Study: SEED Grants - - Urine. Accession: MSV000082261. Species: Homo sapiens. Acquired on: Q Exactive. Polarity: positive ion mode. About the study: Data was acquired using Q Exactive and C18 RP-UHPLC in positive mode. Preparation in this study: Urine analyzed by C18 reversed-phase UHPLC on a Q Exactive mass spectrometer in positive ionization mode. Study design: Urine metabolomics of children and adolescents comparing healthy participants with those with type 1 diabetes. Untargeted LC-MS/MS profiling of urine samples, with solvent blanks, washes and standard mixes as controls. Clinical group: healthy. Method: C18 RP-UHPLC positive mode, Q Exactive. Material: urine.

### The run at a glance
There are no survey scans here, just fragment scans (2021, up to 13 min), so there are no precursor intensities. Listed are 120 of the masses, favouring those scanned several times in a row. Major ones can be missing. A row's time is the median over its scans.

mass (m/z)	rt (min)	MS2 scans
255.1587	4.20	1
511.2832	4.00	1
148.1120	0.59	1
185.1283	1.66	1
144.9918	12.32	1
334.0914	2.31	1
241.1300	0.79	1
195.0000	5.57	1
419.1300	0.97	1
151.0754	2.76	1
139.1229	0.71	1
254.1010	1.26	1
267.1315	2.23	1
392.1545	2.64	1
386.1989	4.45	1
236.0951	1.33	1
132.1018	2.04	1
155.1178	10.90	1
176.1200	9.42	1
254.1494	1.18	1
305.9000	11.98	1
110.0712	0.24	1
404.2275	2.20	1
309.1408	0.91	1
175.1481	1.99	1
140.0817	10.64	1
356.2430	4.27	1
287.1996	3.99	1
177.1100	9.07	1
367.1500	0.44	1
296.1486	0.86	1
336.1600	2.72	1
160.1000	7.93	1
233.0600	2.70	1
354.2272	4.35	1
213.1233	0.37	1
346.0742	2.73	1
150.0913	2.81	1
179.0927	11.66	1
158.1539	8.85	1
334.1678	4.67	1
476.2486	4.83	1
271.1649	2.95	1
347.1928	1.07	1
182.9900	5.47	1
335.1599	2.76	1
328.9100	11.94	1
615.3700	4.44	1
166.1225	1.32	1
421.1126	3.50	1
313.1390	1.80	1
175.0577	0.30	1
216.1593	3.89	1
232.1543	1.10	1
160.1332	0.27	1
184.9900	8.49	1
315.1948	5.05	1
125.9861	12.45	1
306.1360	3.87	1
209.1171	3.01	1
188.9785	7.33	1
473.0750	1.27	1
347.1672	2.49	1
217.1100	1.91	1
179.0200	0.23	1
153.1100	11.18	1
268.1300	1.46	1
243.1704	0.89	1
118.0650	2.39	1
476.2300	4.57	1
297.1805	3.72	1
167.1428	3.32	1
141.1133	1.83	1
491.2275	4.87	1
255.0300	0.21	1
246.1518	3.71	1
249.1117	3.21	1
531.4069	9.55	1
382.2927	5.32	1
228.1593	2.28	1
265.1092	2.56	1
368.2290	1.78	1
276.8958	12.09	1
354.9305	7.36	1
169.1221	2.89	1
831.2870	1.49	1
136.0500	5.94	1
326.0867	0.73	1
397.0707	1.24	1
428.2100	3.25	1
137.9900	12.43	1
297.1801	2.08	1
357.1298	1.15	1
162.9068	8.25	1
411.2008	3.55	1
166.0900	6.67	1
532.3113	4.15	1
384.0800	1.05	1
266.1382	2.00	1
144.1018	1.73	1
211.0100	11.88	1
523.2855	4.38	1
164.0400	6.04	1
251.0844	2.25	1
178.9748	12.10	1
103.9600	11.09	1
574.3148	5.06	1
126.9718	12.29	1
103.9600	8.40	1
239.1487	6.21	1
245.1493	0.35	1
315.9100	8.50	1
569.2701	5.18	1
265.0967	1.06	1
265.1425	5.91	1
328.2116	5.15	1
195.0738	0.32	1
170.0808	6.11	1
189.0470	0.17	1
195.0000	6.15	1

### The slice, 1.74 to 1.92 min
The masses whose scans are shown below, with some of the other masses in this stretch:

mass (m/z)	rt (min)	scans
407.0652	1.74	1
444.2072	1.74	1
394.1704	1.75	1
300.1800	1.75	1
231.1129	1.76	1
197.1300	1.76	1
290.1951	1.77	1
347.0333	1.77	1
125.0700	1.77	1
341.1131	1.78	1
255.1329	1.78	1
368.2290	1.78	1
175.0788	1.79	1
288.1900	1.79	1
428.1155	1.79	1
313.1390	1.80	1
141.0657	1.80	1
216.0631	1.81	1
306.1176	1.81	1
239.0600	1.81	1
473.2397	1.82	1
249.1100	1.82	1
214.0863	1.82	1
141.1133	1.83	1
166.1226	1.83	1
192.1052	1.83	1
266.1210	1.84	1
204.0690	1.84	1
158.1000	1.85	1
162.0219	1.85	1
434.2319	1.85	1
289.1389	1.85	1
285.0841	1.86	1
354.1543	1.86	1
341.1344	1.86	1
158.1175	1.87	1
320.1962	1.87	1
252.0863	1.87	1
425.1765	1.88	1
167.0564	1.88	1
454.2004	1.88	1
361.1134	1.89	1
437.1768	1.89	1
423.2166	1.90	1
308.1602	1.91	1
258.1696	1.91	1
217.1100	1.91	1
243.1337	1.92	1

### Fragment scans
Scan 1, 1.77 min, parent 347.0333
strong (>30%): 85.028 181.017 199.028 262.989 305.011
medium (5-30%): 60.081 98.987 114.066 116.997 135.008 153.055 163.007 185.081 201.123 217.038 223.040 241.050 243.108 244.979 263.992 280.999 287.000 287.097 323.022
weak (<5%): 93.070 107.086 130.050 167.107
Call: By mass alone: 114.066 C4H8N3O+, 85.028 C4H5O2+, 60.081 C3H10N+.

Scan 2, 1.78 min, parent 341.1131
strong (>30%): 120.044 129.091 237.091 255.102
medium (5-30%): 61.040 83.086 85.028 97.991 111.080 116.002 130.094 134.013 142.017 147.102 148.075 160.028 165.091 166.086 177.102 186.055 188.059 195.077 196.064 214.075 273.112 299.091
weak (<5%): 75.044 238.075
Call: Likely metal adduct ion.

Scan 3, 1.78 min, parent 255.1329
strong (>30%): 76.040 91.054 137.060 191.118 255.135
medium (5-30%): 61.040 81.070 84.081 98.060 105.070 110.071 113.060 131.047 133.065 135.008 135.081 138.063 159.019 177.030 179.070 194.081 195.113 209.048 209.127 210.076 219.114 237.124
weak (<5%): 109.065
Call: Tentative composition C12H19N2O4+. This scan alone may not settle the call.
Fragment ions:
76.040 C2H6NO2+ (C10H13NO2 lost)
81.070 C6H9+ (C6H10N2O4 lost)
84.081 C5H10N+ (C7H9NO4 lost)
91.054 C7H7+ (C5H12N2O4 lost)
98.060 C5H8NO+ (C7H11NO3 lost)
105.070 C8H9+ (C4H10N2O4 lost)
109.065 C7H9O+ (C5H10N2O3 lost)
113.060 C6H9O2+ (C6H10N2O2 lost)
133.065 C9H9O+ (C3H10N2O3 lost)
135.081 C9H11O+ (C3H8N2O3 lost)
137.060 C8H9O2+ (C4H10N2O2 lost)
179.070 C10H11O3+ (C2H8N2O lost)
191.118 C11H15N2O+ (CH2O2 + H2O lost)
194.081 C10H12NO3+ (C2H7NO lost)
195.113 C10H15N2O2+ (C2H4O2 lost)
209.127 C11H17N2O2+ (CH2O2 lost)
210.076 C10H12NO4+ (C2H7N lost)
237.124 C12H17N2O3+ (H2O lost)
255.135 precursor

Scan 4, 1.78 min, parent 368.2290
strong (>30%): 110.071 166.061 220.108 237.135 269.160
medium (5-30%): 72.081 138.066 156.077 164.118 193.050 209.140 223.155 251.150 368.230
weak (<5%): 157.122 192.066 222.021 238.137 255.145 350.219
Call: Tentatively CC(C)CC(NC(=O)C(Cc1cnc[nH]1)NC(=O)C(N)C(C)C)C(=O)O or a related isomer (C17H29N5O4, [M+H]+).
Ranked candidates for C17H29N5O4 [M+H]+:
CCC(C)C(NC(=O)C(Cc1cnc[nH]1)NC(=O)C(N)C(C)C)C(=O)O (12%)
CC(C)CC(NC(=O)C(Cc1cnc[nH]1)NC(=O)C(N)C(C)C)C(=O)O (12%)
something else (76%)
Fragment ions:
72.081 C4H10N+
110.071 C5H8N3+
138.066 C6H8N3O+
156.077 C6H10N3O2+
157.122 C9H17O2+
164.118 C9H14N3+
166.061 C7H8N3O2+
193.050 C10H9O4+ (C7H21N5 lost)
209.140 C10H17N4O+ (C7H13NO3 lost)
220.108 C11H14N3O2+ (C6H16N2O2 lost)
223.155 C11H19N4O+ (C6H11NO3 lost)
237.135 C11H17N4O2+ (C6H13NO2 lost)
251.150 C12H19N4O2+ (C5H11NO2 lost)
255.145 C11H19N4O3+ (C6H11NO lost)
269.160 C12H21N4O3+ (C5H9NO lost)
368.230 precursor

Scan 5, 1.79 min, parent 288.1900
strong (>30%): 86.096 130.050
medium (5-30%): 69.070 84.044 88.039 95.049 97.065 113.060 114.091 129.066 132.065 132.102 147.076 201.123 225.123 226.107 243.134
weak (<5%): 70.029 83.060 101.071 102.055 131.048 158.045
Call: Likely the lipid FA 8:1 amide of glutamine (C13H22N2O4, [M+NH4]+).
Fragment ions:
69.070 C5H9+
70.029 C3H4NO+
83.060 C4H7N2+
84.044 C4H6NO+
86.096 C5H12N+
88.039 C3H6NO2+
95.049 C6H7O+ (C7H19N3O3 lost)
97.065 C6H9O+ (C7H17N3O3 lost)
101.071 C4H9N2O+ (C9H17NO3 lost)
113.060 C6H9O2+ (C7H17N3O2 lost)
114.091 C6H12NO+ (C7H14N2O3 lost)
129.066 C5H9N2O2+ (C8H17NO2 lost)
130.050 C5H8NO3+ (C8H18N2O lost)
132.065 C5H10NO3+ (C8H16N2O lost)
132.102 C6H14NO2+ (C7H12N2O2 lost)
147.076 C5H11N2O3+ (C8H15NO lost)
158.045 C6H8NO4+ (C7H18N2 lost)
201.123 C9H17N2O3+ (C4H9NO lost)
225.123 C11H17N2O3+
243.134 C11H19N2O4+ (C2H7N lost)

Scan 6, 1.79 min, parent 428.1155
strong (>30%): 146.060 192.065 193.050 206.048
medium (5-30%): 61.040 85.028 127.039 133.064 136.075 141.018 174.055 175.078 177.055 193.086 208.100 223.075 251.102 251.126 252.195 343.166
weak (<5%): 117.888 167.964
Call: By mass alone: 127.039 C6H7O3+, 85.028 C4H5O2+. Candidate ion formulas, none certain: C14H26N3O8S2+ 0.32.

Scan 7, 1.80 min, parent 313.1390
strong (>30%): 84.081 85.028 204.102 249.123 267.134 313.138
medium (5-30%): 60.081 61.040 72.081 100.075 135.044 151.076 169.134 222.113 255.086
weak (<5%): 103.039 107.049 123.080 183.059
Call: Tentative composition C14H21N2O6+. This scan alone may not settle the call.
Fragment ions:
60.081 C3H10N+
72.081 C4H10N+
84.081 C5H10N+
85.028 C4H5O2+
100.075 C5H10NO+
135.044 C8H7O2+ (C6H14N2O4 lost)
151.076 C9H11O2+ (C5H10N2O4 lost)
169.134 C9H17N2O+ (C5H4O5 lost)
204.102 C12H14NO2+ (C2H7NO4 lost)
222.113 C12H16NO3+ (C2H5NO3 lost)
249.123 C13H17N2O3+ (CH2O2 + H2O lost)
255.086 C12H15O6+ (C2H6N2 lost)
267.134 C13H19N2O4+ (CH2O2 lost)
313.138 precursor

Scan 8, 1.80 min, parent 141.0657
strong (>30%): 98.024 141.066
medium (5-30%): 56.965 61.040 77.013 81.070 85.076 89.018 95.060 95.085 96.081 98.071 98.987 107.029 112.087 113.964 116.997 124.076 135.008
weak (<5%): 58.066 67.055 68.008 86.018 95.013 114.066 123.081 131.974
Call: Ion C6H9N2O2+, likely [M+H]+ of C6H8N2O2; structure open.
Fragment ions:
58.066 C3H8N+ (C3HNO2 lost)
77.013 C4HN2+
85.076 C4H9N2+ (C2O2 lost)
95.060 C5H7N2+ (CH2O2 lost)
98.024 C4H4NO2+ (C2H5N lost)
141.066 precursor

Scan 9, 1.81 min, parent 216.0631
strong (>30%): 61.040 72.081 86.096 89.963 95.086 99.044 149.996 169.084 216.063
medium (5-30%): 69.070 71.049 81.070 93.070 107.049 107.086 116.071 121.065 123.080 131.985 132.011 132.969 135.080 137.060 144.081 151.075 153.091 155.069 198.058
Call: Tentative composition C10H11NNaO3+. Another ion of the same compound would help confirm this.

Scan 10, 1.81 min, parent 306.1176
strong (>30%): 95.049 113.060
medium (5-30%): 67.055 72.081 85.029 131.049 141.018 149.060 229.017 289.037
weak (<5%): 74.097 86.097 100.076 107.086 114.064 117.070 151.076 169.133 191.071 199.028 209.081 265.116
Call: Candidate ion formulas, none certain: C12H20NO8+ 0.79. If C12H20NO8+: fragments: 149.060 C9H9O2+, 141.018 C6H5O4+, 131.049 C9H7O+, 113.060 C6H9O2+, 95.049 C6H7O+, 85.029 C4H5O2+, 67.055 C5H7+.

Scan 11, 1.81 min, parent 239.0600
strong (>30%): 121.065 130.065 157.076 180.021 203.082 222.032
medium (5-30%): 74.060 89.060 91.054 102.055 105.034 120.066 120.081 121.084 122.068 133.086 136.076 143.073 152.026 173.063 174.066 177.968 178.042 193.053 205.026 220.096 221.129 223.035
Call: By mass alone: 157.076 C10H9N2+, 136.076 C8H10NO+, 130.065 C9H8N+, 121.065 C8H9O+, 120.081 C8H10N+, 91.054 C7H7+, 89.060 C4H9O2+, 74.060 C3H8NO+.

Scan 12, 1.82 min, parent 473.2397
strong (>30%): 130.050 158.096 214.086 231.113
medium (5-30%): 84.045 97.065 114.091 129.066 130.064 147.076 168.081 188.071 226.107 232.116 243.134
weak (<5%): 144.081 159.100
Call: Tentative composition C24H33N4O6+.
Fragment ions:
84.045 C4H6NO+
97.065 C6H9O+
114.091 C6H12NO+
129.066 C5H9N2O2+
130.050 C5H8NO3+
130.064 C9H8N+
144.081 C10H10N+
147.076 C5H11N2O3+
158.096 C11H12N+
168.081 C12H10N+
188.071 C11H10NO2+
214.086 C13H12NO2+
226.107 C11H16NO4+
231.113 C13H15N2O2+
243.134 C11H19N2O4+

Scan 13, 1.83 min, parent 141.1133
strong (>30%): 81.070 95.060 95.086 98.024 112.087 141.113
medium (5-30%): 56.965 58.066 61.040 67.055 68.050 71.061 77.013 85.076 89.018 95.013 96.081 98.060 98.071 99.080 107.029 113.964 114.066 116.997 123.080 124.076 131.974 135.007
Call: The ion is C6H13N4+.

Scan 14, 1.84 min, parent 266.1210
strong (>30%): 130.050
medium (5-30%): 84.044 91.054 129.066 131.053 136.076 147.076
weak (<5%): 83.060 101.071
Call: [M+H]+ of C13H16N2O4, probably Phenylacetylglutamine, NC(=O)CCC(NC(=O)Cc1ccccc1)C(=O)O. Likely class: Carboxylic acids and derivatives. What was isolated is the M+1 isotope of that ion.

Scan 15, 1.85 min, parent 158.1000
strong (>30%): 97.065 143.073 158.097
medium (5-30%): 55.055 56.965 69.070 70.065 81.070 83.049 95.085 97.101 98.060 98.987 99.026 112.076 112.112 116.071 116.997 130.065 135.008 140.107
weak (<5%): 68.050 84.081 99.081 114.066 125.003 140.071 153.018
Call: Mass differences fit C3H9N to 99.026. By mass alone: 112.112 C7H14N+, 97.101 C7H13+, 95.085 C7H11+, 84.081 C5H10N+, 81.070 C6H9+, 70.065 C4H8N+, 69.070 C5H9+, 68.050 C4H6N+, 55.055 C4H7+.

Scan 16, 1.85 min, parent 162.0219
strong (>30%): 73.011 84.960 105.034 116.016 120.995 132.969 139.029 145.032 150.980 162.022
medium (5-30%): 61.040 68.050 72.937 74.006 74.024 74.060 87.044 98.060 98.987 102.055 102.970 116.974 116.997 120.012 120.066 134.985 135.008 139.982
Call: Tentative composition C5H8NO3S+. Possibly formed in the source. Some main peaks are unassigned, so the spectrum may be mixed.

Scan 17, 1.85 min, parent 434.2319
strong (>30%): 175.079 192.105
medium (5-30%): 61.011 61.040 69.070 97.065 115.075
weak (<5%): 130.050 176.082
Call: By mass alone: 115.075 C6H11O2+, 97.065 C6H9O+, 69.070 C5H9+. Candidate ion formulas, none certain: C19H36N3O6S+ 0.43.

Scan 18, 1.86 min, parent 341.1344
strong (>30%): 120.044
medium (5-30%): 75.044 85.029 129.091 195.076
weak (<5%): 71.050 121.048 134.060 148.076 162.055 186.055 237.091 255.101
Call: Tentative composition C15H21N2O7+.
Ranked candidates for C15H20N2O7 [M+H]+:
CC1OC(Nc2ccccc2C(=O)NCC(=O)O)C(O)C(O)C1O (in silico) (15%)
something else (85%)
Fragment ions:
75.044 C3H7O2+
85.029 C4H5O2+
120.044 C7H6NO+
129.091 C7H13O2+
148.076 C9H10NO+ (C6H11NO6 lost)
195.076 C9H11N2O3+ (C6H10O4 lost)

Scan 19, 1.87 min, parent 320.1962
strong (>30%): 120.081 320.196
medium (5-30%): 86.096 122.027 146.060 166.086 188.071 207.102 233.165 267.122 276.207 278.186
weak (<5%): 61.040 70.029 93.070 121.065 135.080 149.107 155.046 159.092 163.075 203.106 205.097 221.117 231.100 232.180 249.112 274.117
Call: Mass differences fit C2H2O to 278.186, CO2 to 276.207. By mass alone: 159.092 C10H11N2+, 149.107 C9H13N2+, 135.080 C9H11O+, 121.065 C8H9O+, 120.081 C8H10N+, 93.070 C7H9+, 86.096 C5H12N+, 70.029 C3H4NO+. Candidate ion formulas, none certain: C17H26N3O3+ 0.46.

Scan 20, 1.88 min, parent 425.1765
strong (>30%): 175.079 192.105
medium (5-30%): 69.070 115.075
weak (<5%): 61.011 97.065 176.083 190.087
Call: Tentative composition C19H30NaO9+. Another ion of the same compound would help confirm this. Some main peaks are unassigned, so the spectrum may be mixed.

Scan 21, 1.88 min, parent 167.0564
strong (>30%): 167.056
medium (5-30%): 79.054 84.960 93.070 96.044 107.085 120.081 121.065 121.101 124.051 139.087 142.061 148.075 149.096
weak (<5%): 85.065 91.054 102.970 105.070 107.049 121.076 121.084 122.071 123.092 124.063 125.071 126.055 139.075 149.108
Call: Ion C6H7N4O2+, likely [M+H]+ of C6H6N4O2; structure open.

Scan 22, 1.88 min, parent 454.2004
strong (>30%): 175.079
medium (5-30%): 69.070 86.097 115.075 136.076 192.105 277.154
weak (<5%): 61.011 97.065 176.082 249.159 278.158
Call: Candidate ion formulas, none certain: C21H32N3O6S+ 0.52. The first would be C21H31N3O6S as [M+H]+. If C21H32N3O6S+: fragment formulas: 277.154 C15H21N2O3+, 192.105 C8H18NO2S+, 175.079 C8H15O2S+, 136.076 C8H10NO+, 115.075 C6H11O2+, 97.065 C6H9O+, 86.097 C5H12N+, 69.070 C5H9+.

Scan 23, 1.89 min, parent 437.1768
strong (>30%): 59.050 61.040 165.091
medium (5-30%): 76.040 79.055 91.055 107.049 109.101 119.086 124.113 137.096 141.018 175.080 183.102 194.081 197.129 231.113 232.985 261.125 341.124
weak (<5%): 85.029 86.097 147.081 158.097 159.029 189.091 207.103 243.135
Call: Tentative composition C17H29N2O11+.
Fragment ions:
59.050 C3H7O+
76.040 C2H6NO2+
79.055 C6H7+
91.055 C7H7+
107.049 C7H7O+
109.101 C8H13+
119.086 C9H11+
124.113 C8H14N+
137.096 C9H13O+
141.018 C6H5O4+
165.091 C10H13O2+
183.102 C10H15O3+
189.091 C12H13O2+
194.081 C10H12NO3+
197.129 C10H17N2O2+
231.113 C13H15N2O2+
341.124 C16H21O8+

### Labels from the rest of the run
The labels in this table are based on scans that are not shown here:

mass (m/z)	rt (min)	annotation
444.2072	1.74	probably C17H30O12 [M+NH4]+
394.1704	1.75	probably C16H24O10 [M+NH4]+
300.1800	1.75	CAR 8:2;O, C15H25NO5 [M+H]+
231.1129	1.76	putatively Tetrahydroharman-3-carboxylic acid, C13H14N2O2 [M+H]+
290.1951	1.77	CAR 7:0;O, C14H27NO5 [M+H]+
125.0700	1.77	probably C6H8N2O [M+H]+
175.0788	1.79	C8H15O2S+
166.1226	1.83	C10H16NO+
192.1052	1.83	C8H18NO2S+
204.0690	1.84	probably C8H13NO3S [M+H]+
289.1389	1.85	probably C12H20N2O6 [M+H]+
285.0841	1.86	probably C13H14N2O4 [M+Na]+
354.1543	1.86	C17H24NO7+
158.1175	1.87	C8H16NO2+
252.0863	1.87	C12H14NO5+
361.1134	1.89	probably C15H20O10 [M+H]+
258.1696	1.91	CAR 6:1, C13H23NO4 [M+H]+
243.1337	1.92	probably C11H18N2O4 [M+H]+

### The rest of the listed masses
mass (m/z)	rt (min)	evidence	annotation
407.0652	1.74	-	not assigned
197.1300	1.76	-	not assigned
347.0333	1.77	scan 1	not assigned
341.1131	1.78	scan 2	probably a metal adduct ion
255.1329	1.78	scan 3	tentatively C12H19N2O4+
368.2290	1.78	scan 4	tentatively CC(C)CC(NC(=O)C(Cc1cnc[nH]1)NC(=O)C(N)C(C)C)C(=O)O or an isomer, C17H29N5O4 [M+H]+
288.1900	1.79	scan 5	likely FA 8:1 amide of glutamine, C13H22N2O4 [M+NH4]+
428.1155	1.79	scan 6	not assigned
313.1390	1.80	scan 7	tentatively C14H21N2O6+
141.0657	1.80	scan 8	probably C6H8N2O2 [M+H]+
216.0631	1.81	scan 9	tentatively C10H11NNaO3+
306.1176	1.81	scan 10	not assigned
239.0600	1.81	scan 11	not assigned
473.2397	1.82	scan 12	tentatively C24H33N4O6+
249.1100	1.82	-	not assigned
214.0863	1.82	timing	probably [M+H-NH3]+ of the molecule that gives 231.1129 (putatively Tetrahydroharman-3-carboxylic acid)
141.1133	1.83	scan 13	probably C6H13N4+
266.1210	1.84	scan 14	perhaps an isotope peak of C13H17N2O4+
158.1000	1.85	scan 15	not assigned
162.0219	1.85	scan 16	tentatively C5H8NO3S+ (the spectrum may be mixed)
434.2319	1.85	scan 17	not assigned
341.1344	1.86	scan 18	tentatively C15H21N2O7+
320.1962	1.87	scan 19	not assigned
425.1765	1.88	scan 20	tentatively C19H30NaO9+ (the spectrum may be mixed)
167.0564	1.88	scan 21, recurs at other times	probably C6H6N4O2 [M+H]+ (perhaps background, or a peak's tail)
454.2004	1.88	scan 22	not assigned
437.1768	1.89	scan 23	tentatively C17H29N2O11+
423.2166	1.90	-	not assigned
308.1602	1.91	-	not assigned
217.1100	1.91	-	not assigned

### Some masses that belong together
- At 1.76 min, 2 masses probably come from one molecule, putatively Tetrahydroharman-3-carboxylic acid (C13H14N2O2): 231.1129 [M+H]+ and 214.0863 [M+H-NH3]+.